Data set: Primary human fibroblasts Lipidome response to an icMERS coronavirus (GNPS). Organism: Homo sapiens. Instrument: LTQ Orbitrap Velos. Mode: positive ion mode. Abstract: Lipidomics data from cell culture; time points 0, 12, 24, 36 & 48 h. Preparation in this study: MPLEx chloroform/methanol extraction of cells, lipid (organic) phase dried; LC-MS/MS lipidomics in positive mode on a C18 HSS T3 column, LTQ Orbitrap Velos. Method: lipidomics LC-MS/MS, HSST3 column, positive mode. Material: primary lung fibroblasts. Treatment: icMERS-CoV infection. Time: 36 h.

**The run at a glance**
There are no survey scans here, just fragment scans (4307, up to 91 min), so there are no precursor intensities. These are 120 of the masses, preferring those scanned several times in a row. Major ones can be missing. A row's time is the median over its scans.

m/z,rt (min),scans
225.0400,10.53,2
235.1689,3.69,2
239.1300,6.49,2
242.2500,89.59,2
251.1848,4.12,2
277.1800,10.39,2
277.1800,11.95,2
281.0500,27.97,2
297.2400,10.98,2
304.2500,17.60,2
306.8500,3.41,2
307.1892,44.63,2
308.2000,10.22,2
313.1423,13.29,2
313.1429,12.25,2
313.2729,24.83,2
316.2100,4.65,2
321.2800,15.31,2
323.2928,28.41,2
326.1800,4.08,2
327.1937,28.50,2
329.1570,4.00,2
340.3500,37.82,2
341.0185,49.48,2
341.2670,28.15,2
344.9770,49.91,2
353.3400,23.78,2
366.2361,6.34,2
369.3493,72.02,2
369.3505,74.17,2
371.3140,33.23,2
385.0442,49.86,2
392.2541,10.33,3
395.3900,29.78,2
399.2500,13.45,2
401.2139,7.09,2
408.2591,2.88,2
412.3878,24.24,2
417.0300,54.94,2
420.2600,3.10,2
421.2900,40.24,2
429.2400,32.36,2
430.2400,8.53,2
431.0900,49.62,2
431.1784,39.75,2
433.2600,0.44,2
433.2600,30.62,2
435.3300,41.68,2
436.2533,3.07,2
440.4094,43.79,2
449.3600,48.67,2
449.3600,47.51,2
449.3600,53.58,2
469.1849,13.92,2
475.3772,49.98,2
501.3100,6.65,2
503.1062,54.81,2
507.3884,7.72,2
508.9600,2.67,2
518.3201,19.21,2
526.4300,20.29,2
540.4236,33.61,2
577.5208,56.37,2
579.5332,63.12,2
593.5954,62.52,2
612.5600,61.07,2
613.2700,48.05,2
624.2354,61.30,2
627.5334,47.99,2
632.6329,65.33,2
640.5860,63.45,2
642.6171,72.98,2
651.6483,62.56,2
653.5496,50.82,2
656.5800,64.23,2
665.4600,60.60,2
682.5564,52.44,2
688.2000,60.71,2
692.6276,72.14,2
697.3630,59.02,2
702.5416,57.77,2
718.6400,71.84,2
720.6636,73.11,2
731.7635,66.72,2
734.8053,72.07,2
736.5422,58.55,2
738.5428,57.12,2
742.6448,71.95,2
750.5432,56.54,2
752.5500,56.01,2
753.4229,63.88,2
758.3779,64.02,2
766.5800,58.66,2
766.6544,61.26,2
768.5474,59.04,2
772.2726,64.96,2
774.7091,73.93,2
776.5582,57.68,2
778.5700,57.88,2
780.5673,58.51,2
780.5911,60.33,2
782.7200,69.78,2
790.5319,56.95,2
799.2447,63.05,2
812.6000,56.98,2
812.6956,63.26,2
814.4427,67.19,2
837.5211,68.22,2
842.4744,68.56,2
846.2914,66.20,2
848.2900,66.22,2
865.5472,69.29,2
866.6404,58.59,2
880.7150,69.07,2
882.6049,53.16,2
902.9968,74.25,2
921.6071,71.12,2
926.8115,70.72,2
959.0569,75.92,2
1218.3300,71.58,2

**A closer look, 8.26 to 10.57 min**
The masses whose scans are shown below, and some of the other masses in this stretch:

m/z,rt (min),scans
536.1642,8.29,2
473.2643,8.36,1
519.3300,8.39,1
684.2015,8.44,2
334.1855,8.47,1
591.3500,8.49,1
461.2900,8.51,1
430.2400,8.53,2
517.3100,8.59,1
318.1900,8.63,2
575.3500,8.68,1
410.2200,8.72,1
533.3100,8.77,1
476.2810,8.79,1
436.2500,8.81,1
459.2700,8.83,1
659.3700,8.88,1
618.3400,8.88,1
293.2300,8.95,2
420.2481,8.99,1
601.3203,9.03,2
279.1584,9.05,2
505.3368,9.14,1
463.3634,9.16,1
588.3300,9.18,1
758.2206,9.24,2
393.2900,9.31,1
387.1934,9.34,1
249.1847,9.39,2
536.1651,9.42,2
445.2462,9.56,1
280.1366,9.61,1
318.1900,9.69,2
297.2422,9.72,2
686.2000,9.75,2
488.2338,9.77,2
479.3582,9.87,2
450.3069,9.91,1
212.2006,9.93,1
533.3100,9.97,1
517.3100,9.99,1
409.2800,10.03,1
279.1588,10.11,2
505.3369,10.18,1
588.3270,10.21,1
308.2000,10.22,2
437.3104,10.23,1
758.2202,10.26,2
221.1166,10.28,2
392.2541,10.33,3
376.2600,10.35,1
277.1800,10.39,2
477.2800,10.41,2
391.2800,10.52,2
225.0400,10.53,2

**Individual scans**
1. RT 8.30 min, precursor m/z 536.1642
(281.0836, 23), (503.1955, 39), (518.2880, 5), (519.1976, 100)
Reads as siloxane background ion. This scan alone may not settle the call.

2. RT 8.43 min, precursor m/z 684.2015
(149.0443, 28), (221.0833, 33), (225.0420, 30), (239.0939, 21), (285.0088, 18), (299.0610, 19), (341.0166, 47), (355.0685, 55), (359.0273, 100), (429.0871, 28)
Reads as siloxane background ion.

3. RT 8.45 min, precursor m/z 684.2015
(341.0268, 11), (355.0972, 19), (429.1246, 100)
Reads as siloxane background ion. This scan alone may not settle the call.

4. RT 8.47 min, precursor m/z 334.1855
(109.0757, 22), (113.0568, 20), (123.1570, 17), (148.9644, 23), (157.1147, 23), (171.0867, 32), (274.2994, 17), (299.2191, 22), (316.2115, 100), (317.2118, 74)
Small ions: 109.0757 C6H9N2+.

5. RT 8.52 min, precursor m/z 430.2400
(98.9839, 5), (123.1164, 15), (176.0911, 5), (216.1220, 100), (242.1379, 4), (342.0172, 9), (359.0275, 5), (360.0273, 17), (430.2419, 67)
[M+H]+ of C21H35NO8; best candidate, uncertain: COC(=O)CCC(=O)OCCN1C(C)(C)CC(OC(=O)CCC(=O)OC)CC1(C)C. Class: Carboxylic acids and derivatives.
Possible structures for C21H35NO8 [M+H]+ (probability):
- COC(=O)CCC(=O)OCCN1C(C)(C)CC(OC(=O)CCC(=O)OC)CC1(C)C 0.67
- CC1(C)CC(OC(=O)CCCC(=O)O)CC(C)(C)N1CCOC(=O)CCCC(=O)O (in silico) 0.03
- other 0.30
Annotated peaks:
- 430.2419: C21H36NO8+ (precursor)
- 242.1379: C12H20NO4+ (loss of C9H16O4)
- 216.1220: C10H18NO4+
- 176.0911: C7H14NO4+
- 123.1164: C9H15+

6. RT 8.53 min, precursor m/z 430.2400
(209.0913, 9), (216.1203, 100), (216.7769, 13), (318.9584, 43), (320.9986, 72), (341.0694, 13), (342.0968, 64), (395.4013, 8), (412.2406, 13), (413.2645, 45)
Composition C21H36NO8+; not identified further. This scan alone may not settle the call. Much of the strong signal is not assigned to this ion.

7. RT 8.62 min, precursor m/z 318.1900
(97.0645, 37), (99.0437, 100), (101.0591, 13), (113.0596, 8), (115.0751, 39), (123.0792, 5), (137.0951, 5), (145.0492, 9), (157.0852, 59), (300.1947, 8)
Likely formula C15H24O6 ([M+NH4]+, ion C15H28NO6+).
Annotated peaks:
- 157.0852: C8H13O3+ (loss of C7H15NO3)
- 145.0492: C6H9O4+ (loss of C9H19NO2)
- 137.0951: C9H13O+ (loss of C6H15NO5)
- 123.0792: C8H11O+ (loss of C7H17NO5)
- 115.0751: C6H11O2+
- 113.0596: C6H9O2+
- 101.0591: C5H9O2+
- 99.0437: C5H7O2+
- 97.0645: C6H9O+

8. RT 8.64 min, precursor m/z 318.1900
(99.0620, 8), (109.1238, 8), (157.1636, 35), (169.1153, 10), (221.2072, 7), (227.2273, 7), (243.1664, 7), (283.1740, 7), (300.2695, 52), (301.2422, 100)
Composition C15H28NO6+; not identified further. This scan alone may not settle the call. Much of the strong signal is not assigned to this ion.

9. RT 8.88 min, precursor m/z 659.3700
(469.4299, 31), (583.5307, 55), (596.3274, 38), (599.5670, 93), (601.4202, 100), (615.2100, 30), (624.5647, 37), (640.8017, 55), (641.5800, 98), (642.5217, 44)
Best ion formula, uncertain: C32H55N2O12+. Another ion of the same compound would help confirm this. Much of the strong signal is not assigned to this ion.

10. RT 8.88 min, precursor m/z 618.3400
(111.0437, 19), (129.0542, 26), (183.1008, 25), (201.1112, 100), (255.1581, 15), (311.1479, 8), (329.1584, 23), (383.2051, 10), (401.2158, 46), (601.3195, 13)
[M+NH4]+ of C30H48O12, probably (AA-BD)3 cyclic, O=C1CCCCC(=O)OCCCCOC(=O)CCCCC(=O)OCCCCOC(=O)CCCCC(=O)OCCCCO1. Class: Carboxylic acids and derivatives.
Possible structures for C30H48O12 [M+NH4]+ (probability):
- (AA-BD)3 cyclic, O=C1CCCCC(=O)OCCCCOC(=O)CCCCC(=O)OCCCCOC(=O)CCCCC(=O)OCCCCO1 0.82
- other 0.18
Annotated peaks:
- 601.3195: C30H49O12+ (loss of NH3)
- 401.2158: C20H33O8+
- 383.2051: C20H31O7+
- 329.1584: C16H25O7+
- 311.1479: C16H23O6+
- 255.1581: C14H23O4+
- 201.1112: C10H17O4+
- 183.1008: C10H15O3+
- 129.0542: C6H9O3+
- 111.0437: C6H7O2+

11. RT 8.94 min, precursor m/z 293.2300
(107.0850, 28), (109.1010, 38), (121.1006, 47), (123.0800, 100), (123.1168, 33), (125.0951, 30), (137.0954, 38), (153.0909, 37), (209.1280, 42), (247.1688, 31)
Small ions: 123.1168 C9H15+, 109.1010 C8H13+.

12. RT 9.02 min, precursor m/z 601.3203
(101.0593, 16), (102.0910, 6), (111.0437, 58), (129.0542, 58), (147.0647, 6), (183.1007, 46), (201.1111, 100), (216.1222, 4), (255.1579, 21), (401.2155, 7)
[M+H]+ of C30H48O12; best candidate, uncertain: (AA-BD)3 cyclic, O=C1CCCCC(=O)OCCCCOC(=O)CCCCC(=O)OCCCCOC(=O)CCCCC(=O)OCCCCO1. Class: Carboxylic acids and derivatives.
Possible structures for C30H48O12 [M+H]+ (probability):
- (AA-BD)3 cyclic, O=C1CCCCC(=O)OCCCCOC(=O)CCCCC(=O)OCCCCOC(=O)CCCCC(=O)OCCCCO1 0.57
- other 0.43
Annotated peaks:
- 401.2155: C20H33O8+
- 255.1579: C14H23O4+
- 201.1111: C10H17O4+
- 183.1007: C10H15O3+
- 147.0647: C6H11O4+
- 129.0542: C6H9O3+
- 111.0437: C6H7O2+
- 101.0593: C5H9O2+

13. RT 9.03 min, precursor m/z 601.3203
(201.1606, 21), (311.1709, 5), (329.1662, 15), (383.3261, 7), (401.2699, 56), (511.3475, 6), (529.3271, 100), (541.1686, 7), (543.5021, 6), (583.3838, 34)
Composition C30H49O12+; not identified further. This scan alone may not settle the call. Much of the strong signal is not assigned to this ion.

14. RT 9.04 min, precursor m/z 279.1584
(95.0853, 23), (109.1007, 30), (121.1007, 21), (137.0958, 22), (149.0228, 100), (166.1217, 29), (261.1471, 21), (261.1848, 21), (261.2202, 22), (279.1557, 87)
Likely formula C16H22O4 ([M+H]+, ion C16H23O4+).
Possible structures for C16H22O4 [M+H]+ (probability):
- Dibutyl phthalate, CCCCOC(=O)c1ccccc1C(=O)OCCCC 0.20
- Octyl hydrogen phthalate, CCCCCCCCOC(=O)c1ccccc1C(=O)O 0.08
- other 0.72
Annotated peaks:
- 279.1557: C16H23O4+ (precursor)
- 261.1471: C16H21O3+ (loss of H2O)
- 149.0228: C8H5O3+ (loss of C8H18O)
- 137.0958: C9H13O+ (loss of C7H10O3)
- 121.1007: C9H13+ (loss of C7H10O4)
- 109.1007: C8H13+ (loss of C8H10O4)
- 95.0853: C7H11+ (loss of C9H12O4)

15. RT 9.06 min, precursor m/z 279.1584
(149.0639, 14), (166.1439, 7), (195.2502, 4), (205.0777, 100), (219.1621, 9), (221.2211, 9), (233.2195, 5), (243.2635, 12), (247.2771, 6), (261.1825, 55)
Composition C16H23O4+; not identified further. This scan alone may not settle the call. Much of the strong signal is not assigned to this ion.

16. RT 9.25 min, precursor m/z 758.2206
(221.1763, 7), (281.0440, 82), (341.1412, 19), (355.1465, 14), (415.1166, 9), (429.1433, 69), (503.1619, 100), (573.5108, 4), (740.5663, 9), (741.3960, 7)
Reads as siloxane background ion. This scan alone may not settle the call.

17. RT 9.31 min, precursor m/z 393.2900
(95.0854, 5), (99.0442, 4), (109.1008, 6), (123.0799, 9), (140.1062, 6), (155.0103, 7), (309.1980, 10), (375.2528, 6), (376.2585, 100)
Small ions: 109.1008 C8H13+, 95.0854 C7H11+.

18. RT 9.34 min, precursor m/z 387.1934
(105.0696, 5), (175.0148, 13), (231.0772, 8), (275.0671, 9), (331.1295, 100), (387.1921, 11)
Mass differences fit C4H8 to 331.1295. Tentative formulas, best first: C18H31N2O5S+ 0.13; C19H32O6P+ 0.08. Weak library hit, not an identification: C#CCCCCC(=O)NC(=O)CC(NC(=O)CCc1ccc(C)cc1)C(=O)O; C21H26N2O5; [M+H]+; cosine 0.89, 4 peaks.

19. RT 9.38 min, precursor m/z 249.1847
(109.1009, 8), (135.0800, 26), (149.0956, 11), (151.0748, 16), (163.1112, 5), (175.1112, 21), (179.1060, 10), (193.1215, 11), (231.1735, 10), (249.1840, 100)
Composition C16H25O2+; not identified further.
Annotated peaks:
- 249.1840: C16H25O2+ (precursor)
- 231.1735: C16H23O+ (loss of H2O)
- 193.1215: C12H17O2+ (loss of C4H8)
- 179.1060: C11H15O2+ (loss of C5H10)
- 175.1112: C12H15O+ (loss of C4H10O)
- 163.1112: C11H15O+ (loss of C5H10O)
- 151.0748: C9H11O2+ (loss of C7H14)
- 149.0956: C10H13O+ (loss of C6H12O)
- 135.0800: C9H11O+ (loss of C7H14O)
- 109.1009: C8H13+ (loss of C8H12O2)

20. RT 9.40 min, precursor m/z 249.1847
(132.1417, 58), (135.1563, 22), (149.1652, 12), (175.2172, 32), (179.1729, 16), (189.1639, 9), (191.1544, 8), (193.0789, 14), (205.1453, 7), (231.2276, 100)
Composition C16H25O2+; not identified further. This scan alone may not settle the call. Much of the strong signal is not assigned to this ion.

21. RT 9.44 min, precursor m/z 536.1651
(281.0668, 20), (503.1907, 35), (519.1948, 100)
Reads as siloxane background ion. This scan alone may not settle the call.

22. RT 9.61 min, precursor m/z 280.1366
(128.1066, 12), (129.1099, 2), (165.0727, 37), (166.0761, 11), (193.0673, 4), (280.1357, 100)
[M+H]+ of C15H21NO2S, probably 2-Methyl-4'-(methylthio)-2-morpholinopropiophenone, CSc1ccc(C(=O)C(C)(C)N2CCOCC2)cc1.
Possible structures for C15H21NO2S [M+H]+ (probability):
- 2-Methyl-4'-(methylthio)-2-morpholinopropiophenone, CSc1ccc(C(=O)C(C)(C)N2CCOCC2)cc1 0.83
- other 0.17
Annotated peaks:
- 280.1357: C15H22NO2S+ (precursor)
- 193.0673: C11H13OS+ from *C(C)(C)C(=O)c1ccc(SC)cc1
- 165.0727: C10H13S+ (loss of C5H9NO2)
- 128.1066: C7H14NO+ from *C(C)(C)N1CCOCC1

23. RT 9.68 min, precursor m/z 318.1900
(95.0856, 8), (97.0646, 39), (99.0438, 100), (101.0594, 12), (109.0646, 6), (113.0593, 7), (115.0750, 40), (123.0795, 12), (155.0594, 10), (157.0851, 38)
Likely formula C15H24O6 ([M+NH4]+, ion C15H28NO6+).
Annotated peaks:
- 157.0851: C8H13O3+ (loss of C7H15NO3)
- 123.0795: C8H11O+ (loss of C7H17NO5)
- 115.0750: C6H11O2+
- 113.0593: C6H9O2+
- 109.0646: C7H9O+
- 101.0594: C5H9O2+
- 99.0438: C5H7O2+
- 97.0646: C6H9O+
- 95.0856: C7H11+

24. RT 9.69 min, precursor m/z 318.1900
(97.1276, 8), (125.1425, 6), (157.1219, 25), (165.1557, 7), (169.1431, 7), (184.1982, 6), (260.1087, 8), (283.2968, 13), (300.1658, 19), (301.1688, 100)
Composition C15H28NO6+; not identified further. This scan alone may not settle the call. Much of the strong signal is not assigned to this ion.

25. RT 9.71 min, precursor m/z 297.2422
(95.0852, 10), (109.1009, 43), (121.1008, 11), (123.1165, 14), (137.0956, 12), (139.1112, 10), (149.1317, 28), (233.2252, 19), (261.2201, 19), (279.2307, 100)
Composition C18H33O3+; not identified further.
Annotated peaks:
- 279.2307: C18H31O2+ (loss of H2O)
- 261.2201: C18H29O+ (loss of 2 H2O)
- 233.2252: C17H29+ (loss of CH2O2 + H2O)
- 149.1317: C11H17+ (loss of C7H16O3)
- 139.1112: C9H15O+ (loss of C9H18O2)
- 137.0956: C9H13O+ (loss of C9H20O2)
- 123.1165: C9H15+ (loss of C9H18O3)
- 121.1008: C9H13+ (loss of C9H20O3)
- 109.1009: C8H13+ (loss of C10H20O3)
- 95.0852: C7H11+

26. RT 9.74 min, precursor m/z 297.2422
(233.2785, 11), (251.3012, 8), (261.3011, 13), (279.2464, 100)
Composition C18H33O3+; not identified further. This scan alone may not settle the call. Much of the strong signal is not assigned to this ion.

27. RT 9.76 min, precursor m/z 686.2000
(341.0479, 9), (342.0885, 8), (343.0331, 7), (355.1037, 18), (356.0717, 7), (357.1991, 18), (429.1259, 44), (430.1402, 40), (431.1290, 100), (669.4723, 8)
Reads as siloxane background ion. This scan alone may not settle the call.

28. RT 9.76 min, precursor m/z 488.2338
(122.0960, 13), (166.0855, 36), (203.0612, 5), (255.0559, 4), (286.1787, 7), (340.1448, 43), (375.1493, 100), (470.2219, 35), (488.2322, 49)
Mass differences fit H2O to 470.2219. Small ions: 122.0960 C8H12N+. Tentative formulas, best first: C30H35NO3P+ 0.67. Top candidate: [M+H]+ of C30H34NO3P.

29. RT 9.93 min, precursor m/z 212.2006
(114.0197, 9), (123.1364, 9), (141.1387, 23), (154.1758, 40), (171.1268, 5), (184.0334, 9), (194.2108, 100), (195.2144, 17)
Small ions: 141.1387 C8H17N2+.

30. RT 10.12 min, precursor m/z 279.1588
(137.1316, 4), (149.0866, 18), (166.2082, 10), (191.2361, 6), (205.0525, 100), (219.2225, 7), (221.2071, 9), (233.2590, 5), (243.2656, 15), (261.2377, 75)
Composition C16H23O4+; not identified further. This scan alone may not settle the call. Much of the strong signal is not assigned to this ion.

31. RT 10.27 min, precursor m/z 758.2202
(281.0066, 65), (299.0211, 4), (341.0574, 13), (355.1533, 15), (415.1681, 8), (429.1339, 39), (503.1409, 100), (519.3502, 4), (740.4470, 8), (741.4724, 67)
Reads as siloxane background ion. This scan alone may not settle the call.

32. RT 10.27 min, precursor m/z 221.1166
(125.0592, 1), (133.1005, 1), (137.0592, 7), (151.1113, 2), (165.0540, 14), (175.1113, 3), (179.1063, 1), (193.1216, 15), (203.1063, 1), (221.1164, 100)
Likely formula C13H16O3 ([M+H]+, ion C13H17O3+).
Possible structures for C13H16O3 [M+H]+ (probability):
- 8-methoxy-2,2-dimethyl-3,4-dihydrochromene-6-carbaldehyde, COc1cc(C=O)cc2c1OC(C)(C)CC2 0.13
- 7-methoxy-2,2-dimethyl-3,4-dihydrochromene-6-carbaldehyde, COc1cc2c(cc1C=O)CCC(C)(C)O2 0.04
- 2-hydroxy-4-methoxy-5-(2-methylbut-3-en-2-yl)benzaldehyde, C=CC(C)(C)c1cc(C=O)c(O)cc1OC 0.03
- other 0.80
Annotated peaks:
- 221.1164: C13H17O3+ (precursor)
- 203.1063: C13H15O2+ (loss of H2O)
- 193.1216: C12H17O2+ (loss of CO)
- 179.1063: C11H15O2+ (loss of C2H2O)
- 175.1113: C12H15O+ (loss of CH2O2)
- 165.0540: C9H9O3+ (loss of C4H8)
- 151.1113: C10H15O+ (loss of C3H2O2)
- 137.0592: C8H9O2+ (loss of C5H8O)
- 133.1005: C10H13+ (loss of C3H4O3)
- 125.0592: C7H9O2+ (loss of C6H8O)

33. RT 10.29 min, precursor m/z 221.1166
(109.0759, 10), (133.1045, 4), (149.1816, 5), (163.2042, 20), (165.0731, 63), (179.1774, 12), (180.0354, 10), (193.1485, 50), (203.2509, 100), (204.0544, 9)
Composition C13H17O3+; not identified further. This scan alone may not settle the call. Much of the strong signal is not assigned to this ion.

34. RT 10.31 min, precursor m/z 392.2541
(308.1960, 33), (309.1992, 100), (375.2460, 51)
Composition C21H34N3O4+; not identified further. This scan alone may not settle the call.

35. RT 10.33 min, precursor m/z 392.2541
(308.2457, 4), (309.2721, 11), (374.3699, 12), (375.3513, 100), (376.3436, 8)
Composition C21H34N3O4+; not identified further. This scan alone may not settle the call. Much of the strong signal is not assigned to this ion.

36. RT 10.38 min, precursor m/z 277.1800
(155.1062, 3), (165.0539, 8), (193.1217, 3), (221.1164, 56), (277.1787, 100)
Likely formula C17H24O3 ([M+H]+, ion C17H25O3+).
Annotated peaks:
- 277.1787: C17H25O3+ (precursor)
- 221.1164: C13H17O3+ (loss of C4H8)
- 193.1217: C12H17O2+ (loss of C5H8O)
- 165.0539: C9H9O3+ (loss of C8H16)
- 155.1062: C9H15O2+ (loss of C8H10O)

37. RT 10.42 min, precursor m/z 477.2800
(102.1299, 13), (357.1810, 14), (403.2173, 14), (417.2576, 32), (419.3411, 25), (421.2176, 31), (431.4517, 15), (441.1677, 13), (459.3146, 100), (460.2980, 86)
Mass differences fit C4H8 to 421.2176, C2H4O2 to 417.2576.

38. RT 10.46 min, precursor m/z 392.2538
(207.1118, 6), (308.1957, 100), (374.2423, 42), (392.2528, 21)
Likely formula C21H33N3O4 ([M+H]+, ion C21H34N3O4+). Class: Benzene and substituted derivatives.
Possible structures for C21H33N3O4 [M+H]+ (probability):
- CC(C)(C)C(=O)Nc1cc(NC(=O)C(C)(C)C)c(O)c(NC(=O)C(C)(C)C)c1 (in silico) 0.04
- CC(C)CC(=O)Nc1cc(NC(=O)CC(C)C)c(O)c(NC(=O)CC(C)C)c1 (in silico) 0.04
- CCCCC(=O)Nc1cc(NC(=O)CCCC)c(O)c(NC(=O)CCCC)c1 (in silico) 0.03
- other 0.89
Annotated peaks:
- 392.2528: C21H34N3O4+ (precursor)
- 374.2423: C21H32N3O3+ (loss of H2O)
- 308.1957: C16H26N3O3+ (loss of C5H8O)
- 207.1118: C11H15N2O2+ (loss of C10H19NO2)

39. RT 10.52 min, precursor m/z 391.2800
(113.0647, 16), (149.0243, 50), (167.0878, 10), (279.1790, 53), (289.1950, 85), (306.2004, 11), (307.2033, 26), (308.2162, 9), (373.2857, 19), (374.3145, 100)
Best ion formula, uncertain: C24H39O4+. This scan alone may not settle the call. Much of the strong signal is not assigned to this ion.

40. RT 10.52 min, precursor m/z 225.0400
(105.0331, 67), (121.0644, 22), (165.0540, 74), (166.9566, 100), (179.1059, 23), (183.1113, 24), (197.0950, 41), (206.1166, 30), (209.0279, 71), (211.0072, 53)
No annotation.

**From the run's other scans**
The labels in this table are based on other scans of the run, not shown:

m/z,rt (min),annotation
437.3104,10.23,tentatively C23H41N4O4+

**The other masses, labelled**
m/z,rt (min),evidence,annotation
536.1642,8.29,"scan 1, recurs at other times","probably a siloxane background ion (perhaps background, or a peak's tail)"
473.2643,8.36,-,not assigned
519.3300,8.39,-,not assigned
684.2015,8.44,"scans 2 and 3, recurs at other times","probably a siloxane background ion (perhaps background, or a peak's tail)"
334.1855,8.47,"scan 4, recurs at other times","not assigned (perhaps background, or a peak's tail)"
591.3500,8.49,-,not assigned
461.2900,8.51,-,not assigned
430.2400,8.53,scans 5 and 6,"tentatively COC(=O)CCC(=O)OCCN1C(C)(C)CC(OC(=O)CCC(=O)OC)CC1(C)C, C21H35NO8 [M+H]+, usually a lab contaminant"
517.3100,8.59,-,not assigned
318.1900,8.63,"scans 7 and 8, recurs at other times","probably C15H24O6 [M+NH4]+ (perhaps background, or a peak's tail)"
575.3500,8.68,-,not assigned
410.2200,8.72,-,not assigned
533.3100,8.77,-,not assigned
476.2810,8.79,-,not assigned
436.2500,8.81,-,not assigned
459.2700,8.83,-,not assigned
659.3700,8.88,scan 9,tentatively C32H55N2O12+ (the spectrum may be mixed)
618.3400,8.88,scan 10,"likely (AA-BD)3 cyclic, C30H48O12 [M+NH4]+, usually a lab contaminant"
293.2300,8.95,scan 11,not assigned
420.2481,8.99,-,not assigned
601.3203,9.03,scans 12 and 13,"tentatively (AA-BD)3 cyclic, C30H48O12 [M+H]+, usually a lab contaminant"
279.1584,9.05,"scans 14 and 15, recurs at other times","probably C16H22O4 [M+H]+ (perhaps background, or a peak's tail)"
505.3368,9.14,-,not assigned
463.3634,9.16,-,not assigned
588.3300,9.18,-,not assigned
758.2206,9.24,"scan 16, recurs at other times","probably a siloxane background ion (perhaps background, or a peak's tail)"
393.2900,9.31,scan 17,not assigned
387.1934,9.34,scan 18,not assigned
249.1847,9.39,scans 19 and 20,C16H25O2+
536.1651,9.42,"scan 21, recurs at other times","probably a siloxane background ion (perhaps background, or a peak's tail)"
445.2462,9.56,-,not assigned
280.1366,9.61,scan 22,"likely 2-Methyl-4'-(methylthio)-2-morpholinopropiophenone, C15H21NO2S [M+H]+, usually a lab contaminant"
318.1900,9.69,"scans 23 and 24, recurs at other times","probably C15H24O6 [M+NH4]+ (perhaps background, or a peak's tail)"
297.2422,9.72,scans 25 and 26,C18H33O3+
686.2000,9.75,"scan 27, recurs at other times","probably a siloxane background ion (perhaps background, or a peak's tail)"
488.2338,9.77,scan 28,not assigned
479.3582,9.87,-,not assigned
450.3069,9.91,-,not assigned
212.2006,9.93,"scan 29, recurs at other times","not assigned (perhaps background, or a peak's tail)"
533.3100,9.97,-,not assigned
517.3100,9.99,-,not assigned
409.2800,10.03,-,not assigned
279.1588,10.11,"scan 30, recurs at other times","probably C16H23O4+ (the spectrum may be mixed) (perhaps background, or a peak's tail)"
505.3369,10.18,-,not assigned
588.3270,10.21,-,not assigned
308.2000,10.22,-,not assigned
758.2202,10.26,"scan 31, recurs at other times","probably a siloxane background ion (perhaps background, or a peak's tail)"
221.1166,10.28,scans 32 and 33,probably C13H16O3 [M+H]+
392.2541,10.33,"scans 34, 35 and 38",probably C21H33N3O4 [M+H]+
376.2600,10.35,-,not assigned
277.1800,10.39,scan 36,probably C17H24O3 [M+H]+
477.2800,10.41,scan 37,not assigned
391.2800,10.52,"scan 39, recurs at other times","tentatively C24H39O4+ (the spectrum may be mixed) (perhaps background, or a peak's tail)"
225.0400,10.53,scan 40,not assigned